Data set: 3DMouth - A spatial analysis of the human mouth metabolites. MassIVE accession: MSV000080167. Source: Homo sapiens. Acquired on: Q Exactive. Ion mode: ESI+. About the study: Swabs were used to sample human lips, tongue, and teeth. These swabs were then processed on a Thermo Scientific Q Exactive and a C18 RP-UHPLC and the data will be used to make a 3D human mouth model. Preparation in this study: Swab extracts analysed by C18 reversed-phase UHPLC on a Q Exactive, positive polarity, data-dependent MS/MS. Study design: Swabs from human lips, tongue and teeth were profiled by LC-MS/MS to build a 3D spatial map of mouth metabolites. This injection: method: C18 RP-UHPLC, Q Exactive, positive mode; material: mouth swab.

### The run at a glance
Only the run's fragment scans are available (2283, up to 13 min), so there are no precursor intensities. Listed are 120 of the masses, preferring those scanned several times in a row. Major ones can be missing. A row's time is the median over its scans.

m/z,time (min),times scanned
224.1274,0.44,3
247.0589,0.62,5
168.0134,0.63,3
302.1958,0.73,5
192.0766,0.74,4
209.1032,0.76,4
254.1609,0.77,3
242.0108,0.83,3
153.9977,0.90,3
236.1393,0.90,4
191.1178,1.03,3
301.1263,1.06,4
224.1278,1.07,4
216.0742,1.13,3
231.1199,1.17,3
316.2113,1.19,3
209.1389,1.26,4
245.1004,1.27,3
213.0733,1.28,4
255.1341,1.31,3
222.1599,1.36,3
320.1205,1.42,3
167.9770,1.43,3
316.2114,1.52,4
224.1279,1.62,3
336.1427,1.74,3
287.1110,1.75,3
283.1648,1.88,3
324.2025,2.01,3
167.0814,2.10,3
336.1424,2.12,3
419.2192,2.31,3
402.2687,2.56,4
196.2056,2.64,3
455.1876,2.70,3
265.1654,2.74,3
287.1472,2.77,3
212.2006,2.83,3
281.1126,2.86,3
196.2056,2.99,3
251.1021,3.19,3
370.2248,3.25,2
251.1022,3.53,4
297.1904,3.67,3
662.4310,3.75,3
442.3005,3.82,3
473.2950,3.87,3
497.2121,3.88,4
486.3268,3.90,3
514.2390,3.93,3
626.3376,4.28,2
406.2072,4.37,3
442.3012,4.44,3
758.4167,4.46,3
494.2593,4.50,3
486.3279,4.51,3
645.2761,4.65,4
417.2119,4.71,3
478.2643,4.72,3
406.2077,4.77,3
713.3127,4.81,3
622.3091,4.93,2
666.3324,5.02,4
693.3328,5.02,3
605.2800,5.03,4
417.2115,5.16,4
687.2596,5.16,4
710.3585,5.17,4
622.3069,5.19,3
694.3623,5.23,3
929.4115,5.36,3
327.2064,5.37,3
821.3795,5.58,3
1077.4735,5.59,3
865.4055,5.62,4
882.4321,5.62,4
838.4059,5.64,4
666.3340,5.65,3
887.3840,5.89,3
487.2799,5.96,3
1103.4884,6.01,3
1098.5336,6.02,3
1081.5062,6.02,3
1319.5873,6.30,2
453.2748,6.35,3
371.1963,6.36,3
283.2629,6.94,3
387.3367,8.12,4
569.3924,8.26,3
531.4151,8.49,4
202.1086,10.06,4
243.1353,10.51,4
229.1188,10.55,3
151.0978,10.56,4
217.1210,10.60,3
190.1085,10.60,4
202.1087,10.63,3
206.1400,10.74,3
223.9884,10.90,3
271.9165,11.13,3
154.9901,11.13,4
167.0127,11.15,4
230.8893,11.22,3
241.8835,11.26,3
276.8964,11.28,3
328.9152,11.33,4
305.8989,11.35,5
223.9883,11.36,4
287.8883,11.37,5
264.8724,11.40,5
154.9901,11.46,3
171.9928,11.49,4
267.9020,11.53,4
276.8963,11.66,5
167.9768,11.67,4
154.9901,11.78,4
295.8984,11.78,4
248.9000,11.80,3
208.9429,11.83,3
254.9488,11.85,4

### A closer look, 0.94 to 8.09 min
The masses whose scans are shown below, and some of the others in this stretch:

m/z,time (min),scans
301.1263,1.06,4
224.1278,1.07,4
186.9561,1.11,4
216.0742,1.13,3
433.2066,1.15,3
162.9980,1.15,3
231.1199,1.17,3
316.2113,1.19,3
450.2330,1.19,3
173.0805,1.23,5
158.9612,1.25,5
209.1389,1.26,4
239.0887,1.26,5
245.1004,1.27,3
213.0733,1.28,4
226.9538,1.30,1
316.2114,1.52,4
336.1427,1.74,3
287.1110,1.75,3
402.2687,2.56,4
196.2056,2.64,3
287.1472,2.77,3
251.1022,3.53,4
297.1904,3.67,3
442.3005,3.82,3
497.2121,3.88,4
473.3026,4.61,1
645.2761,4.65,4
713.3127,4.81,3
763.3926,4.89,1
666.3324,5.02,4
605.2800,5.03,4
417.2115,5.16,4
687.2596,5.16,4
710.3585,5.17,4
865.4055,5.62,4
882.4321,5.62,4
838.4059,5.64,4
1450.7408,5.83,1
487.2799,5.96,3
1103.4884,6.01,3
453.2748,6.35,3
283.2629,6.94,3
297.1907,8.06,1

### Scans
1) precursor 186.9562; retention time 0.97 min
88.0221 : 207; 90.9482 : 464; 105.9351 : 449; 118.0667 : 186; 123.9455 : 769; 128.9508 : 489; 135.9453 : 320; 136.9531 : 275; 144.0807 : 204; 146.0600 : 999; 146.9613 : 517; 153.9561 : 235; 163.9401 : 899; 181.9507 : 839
Reads as inorganic or metal-containing ion. (p = 0.80)

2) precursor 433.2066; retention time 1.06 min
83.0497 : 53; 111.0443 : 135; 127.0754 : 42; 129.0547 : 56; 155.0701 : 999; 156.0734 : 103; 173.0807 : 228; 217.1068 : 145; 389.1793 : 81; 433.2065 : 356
Tentatively 1,4,7,14,17,20-hexaoxacyclohexacosane-8,13,21,26-tetrone, O=C1CCCCC(=O)OCCOCCOC(=O)CCCCC(=O)OCCOCCO1 (C20H32O10, [M+H]+). (p = 0.67). Class: Carboxylic acids and derivatives.
Peaks:
- 433.2065 = C20H33O10+ (precursor)
- 389.1793 = C18H29O9+ (C2H4O lost)
- 217.1068 = C10H17O5+
- 173.0807 = C8H13O4+
- 129.0547 = C6H9O3+
- 127.0754 = C7H11O2+
- 111.0443 = C6H7O2+
- 83.0497 = C5H7O+
Chance of each structure for C20H32O10 [M+H]+:
- 1,4,7,14,17,20-hexaoxacyclohexacosane-8,13,21,26-tetrone, O=C1CCCCC(=O)OCCOCCOC(=O)CCCCC(=O)OCCOCCO1, p=0.67
- other, p=0.33

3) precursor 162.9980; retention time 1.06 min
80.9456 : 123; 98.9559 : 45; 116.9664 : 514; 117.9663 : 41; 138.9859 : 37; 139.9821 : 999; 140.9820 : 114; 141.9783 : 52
Reads as inorganic or metal-containing ion. (p = 0.80)

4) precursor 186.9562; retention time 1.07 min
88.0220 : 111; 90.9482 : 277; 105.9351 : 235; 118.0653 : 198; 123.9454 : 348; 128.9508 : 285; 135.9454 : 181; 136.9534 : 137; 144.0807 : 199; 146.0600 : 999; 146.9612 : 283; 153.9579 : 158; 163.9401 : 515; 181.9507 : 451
Reads as inorganic or metal-containing ion. (p = 0.80)

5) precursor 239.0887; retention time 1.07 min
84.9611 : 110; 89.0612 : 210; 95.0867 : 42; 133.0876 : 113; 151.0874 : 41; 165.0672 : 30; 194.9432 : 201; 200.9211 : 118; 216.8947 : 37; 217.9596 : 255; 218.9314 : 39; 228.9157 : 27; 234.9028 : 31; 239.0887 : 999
Best ion formula, uncertain: C10H16NaO5+. Another ion of the same compound would help confirm this.

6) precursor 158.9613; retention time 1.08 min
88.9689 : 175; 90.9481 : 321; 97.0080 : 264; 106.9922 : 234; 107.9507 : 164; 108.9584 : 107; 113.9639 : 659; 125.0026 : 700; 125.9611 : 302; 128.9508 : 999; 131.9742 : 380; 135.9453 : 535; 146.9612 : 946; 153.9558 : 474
Reads as inorganic or metal-containing ion. (p = 0.80)

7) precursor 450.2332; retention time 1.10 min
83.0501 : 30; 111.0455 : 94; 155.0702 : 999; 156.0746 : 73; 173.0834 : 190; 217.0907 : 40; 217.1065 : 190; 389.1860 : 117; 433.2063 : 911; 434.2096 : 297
Likely 1,4,7,14,17,20-hexaoxacyclohexacosane-8,13,21,26-tetrone, O=C1CCCCC(=O)OCCOCCOC(=O)CCCCC(=O)OCCOCCO1 (C20H32O10, [M+NH4]+). (p = 0.73). Class: Carboxylic acids and derivatives.
Peaks:
- 433.2063 = C20H33O10+ (NH3 lost)
- 217.1065 = C10H17O5+
- 173.0834 = C11H11NO+•
Chance of each structure for C20H32O10 [M+NH4]+:
- 1,4,7,14,17,20-hexaoxacyclohexacosane-8,13,21,26-tetrone, O=C1CCCCC(=O)OCCOCCOC(=O)CCCCC(=O)OCCOCCO1, p=0.73
- other, p=0.27

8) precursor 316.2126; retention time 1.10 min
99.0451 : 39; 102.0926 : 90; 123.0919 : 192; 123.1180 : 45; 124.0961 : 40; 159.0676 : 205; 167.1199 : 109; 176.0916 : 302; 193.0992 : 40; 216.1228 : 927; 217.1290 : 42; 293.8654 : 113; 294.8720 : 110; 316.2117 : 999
Tentatively COC(=O)CCC(=O)OCCN1C(C)(C)CC(O)CC1(C)C (C16H29NO5, [M+H]+). (p = 0.61).
Peaks:
- 316.2117 = C16H30NO5+ (precursor)
- 216.1228 = C10H18NO4+ (C6H12O lost)
- 176.0916 = C7H14NO4+ (C9H16O lost)
- 159.0676 = C10H9NO+•
- 123.1180 = C9H15+ (C7H15NO5 lost)
- 102.0926 = C5H12NO+
- 99.0451 = C5H7O2+
Chance of each structure for C16H29NO5 [M+H]+:
- COC(=O)CCC(=O)OCCN1C(C)(C)CC(O)CC1(C)C, p=0.61
- C=C(CC(=O)OC)OOCCN1C(C)(C)CC(O)CC1(C)C, p=0.06
- COC(=O)CCC(=O)OCCN1C(C)(C)CCC(O)C1(C)C, p=0.03
- other, p=0.30

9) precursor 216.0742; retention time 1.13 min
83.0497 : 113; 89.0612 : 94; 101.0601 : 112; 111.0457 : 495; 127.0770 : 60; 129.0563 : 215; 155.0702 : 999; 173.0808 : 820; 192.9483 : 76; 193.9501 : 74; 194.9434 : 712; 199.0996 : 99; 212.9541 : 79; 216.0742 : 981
The ion is C9H11N3NaO2+. Another ion of the same compound would help confirm this.

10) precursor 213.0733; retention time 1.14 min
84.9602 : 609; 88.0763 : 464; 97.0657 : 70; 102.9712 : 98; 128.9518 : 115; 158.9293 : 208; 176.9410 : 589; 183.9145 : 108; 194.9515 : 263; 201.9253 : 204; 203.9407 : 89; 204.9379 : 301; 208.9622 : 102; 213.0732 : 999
Best ion formula, uncertain: C8H14NaO5+. A better scan would help confirm this. Much of the strong signal is not assigned to this ion.

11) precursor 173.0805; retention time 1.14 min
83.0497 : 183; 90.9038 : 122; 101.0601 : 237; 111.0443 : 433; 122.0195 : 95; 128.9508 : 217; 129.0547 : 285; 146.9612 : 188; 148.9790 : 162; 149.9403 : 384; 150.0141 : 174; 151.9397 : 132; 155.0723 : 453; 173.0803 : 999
Best ion formula, uncertain: C8H13O4+.

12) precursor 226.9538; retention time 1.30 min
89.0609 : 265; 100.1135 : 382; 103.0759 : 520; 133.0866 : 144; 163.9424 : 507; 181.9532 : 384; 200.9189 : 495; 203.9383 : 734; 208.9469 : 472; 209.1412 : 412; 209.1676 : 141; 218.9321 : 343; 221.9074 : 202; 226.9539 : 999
Reads as salt cluster ion. (p = 0.65)

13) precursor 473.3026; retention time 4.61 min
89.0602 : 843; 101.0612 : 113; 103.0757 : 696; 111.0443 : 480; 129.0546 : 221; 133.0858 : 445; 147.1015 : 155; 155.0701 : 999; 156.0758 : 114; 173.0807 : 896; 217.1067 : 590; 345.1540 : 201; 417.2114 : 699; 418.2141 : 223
Low-mass fragments fit 89.0602 C4H9O2+. Tentative formulas, best first: C25H46O6P+ 0.47.

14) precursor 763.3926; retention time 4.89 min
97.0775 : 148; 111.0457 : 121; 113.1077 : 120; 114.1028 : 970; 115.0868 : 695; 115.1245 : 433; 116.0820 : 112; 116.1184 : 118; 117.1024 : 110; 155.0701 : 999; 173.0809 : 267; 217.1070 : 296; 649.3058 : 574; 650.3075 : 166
Low-mass fragments fit 117.1024 C5H13N2O+, 116.1184 C5H14N3+, 115.0868 C5H11N2O+, 113.1077 C6H13N2+.

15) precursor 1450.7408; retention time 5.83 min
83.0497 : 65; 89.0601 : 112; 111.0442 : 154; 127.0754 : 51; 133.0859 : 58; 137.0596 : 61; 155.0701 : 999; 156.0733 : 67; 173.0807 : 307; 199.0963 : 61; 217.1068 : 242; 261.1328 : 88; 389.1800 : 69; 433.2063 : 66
Low-mass fragments fit 89.0601 C4H9O2+, 83.0497 C5H7O+.

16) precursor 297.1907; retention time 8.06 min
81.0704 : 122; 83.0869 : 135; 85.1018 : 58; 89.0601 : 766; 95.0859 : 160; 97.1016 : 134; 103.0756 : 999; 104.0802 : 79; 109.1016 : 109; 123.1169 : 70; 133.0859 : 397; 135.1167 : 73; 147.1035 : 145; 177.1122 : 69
Tentatively hexaethylene glycol monomethyl ether, COCCOCCOCCOCCOCCOCCO or a related isomer (C13H28O7, [M+H]+). (p = 0.51). Class: Organooxygen compounds.
Peaks:
- 177.1122 = C8H17O4+ (C5H12O3 lost)
- 135.1167 = C10H15+
- 123.1169 = C9H15+
- 109.1016 = C8H13+
- 103.0756 = C5H11O2+ (C8H18O5 lost)
- 97.1016 = C7H13+
- 95.0859 = C7H11+
- 89.0601 = C4H9O2+
- 85.1018 = C6H13+
- 81.0704 = C6H9+
Chance of each structure for C13H28O7 [M+H]+:
- hexaethylene glycol monomethyl ether, COCCOCCOCCOCCOCCOCCO, p=0.19
- other, p=0.81

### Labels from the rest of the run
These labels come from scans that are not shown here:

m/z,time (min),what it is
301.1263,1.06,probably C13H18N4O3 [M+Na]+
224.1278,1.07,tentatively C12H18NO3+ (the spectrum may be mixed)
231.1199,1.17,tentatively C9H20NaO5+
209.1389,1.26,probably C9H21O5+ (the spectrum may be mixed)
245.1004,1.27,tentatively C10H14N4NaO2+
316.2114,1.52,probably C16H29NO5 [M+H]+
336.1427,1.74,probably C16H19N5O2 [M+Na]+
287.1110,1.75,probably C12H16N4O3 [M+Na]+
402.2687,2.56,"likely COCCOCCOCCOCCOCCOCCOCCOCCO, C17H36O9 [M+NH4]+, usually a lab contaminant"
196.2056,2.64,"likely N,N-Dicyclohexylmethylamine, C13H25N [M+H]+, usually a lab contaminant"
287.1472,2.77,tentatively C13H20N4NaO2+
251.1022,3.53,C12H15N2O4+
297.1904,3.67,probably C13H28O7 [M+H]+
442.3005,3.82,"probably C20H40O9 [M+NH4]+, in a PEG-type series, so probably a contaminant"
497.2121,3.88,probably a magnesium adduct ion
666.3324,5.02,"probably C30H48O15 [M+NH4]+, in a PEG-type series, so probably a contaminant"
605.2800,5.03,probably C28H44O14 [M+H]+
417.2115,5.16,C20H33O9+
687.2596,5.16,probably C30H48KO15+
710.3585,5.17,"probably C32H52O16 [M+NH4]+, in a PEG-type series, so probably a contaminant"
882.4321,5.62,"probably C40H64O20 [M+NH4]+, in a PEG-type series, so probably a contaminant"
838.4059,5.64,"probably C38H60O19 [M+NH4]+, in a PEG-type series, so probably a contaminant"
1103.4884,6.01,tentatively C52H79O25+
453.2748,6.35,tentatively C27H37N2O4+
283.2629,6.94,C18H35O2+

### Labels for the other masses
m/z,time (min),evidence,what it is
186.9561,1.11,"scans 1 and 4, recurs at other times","probably an inorganic or metal-containing ion (perhaps background, or a peak's tail)"
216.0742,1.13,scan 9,probably C9H11N3NaO2+
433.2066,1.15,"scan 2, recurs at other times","tentatively 1,4,7,14,17,20-hexaoxacyclohexacosane-8,13,21,26-tetrone, C20H32O10 [M+H]+, usually a lab contaminant (perhaps background, or a peak's tail)"
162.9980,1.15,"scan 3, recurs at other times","probably an inorganic or metal-containing ion (perhaps background, or a peak's tail)"
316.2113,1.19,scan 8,"tentatively COC(=O)CCC(=O)OCCN1C(C)(C)CC(O)CC1(C)C, C16H29NO5 [M+H]+, usually a lab contaminant"
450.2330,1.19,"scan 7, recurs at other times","likely 1,4,7,14,17,20-hexaoxacyclohexacosane-8,13,21,26-tetrone, C20H32O10 [M+NH4]+, usually a lab contaminant (perhaps background, or a peak's tail)"
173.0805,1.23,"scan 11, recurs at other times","tentatively C8H13O4+ (perhaps background, or a peak's tail)"
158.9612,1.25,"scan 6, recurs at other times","probably an inorganic or metal-containing ion (perhaps background, or a peak's tail)"
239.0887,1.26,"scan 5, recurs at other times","tentatively C10H16NaO5+ (perhaps background, or a peak's tail)"
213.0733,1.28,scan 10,tentatively C8H14NaO5+ (the spectrum may be mixed)
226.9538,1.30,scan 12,probably a salt cluster ion
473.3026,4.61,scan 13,unknown
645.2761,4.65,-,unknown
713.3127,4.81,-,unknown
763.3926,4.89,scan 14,unknown
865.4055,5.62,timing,"probably [M+H]+ of the molecule that gives 882.4321 (C40H64O20), in a PEG-type series, so probably a contaminant"
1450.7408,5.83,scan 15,unknown
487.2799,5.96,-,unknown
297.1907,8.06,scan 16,"tentatively hexaethylene glycol monomethyl ether or an isomer, C13H28O7 [M+H]+, usually a lab contaminant"

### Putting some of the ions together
- At 5.62 min, 2 masses probably come from one molecule, C40H64O20, in a PEG-type series, so probably a contaminant: 882.4321 [M+NH4]+ and 865.4055 [M+H]+.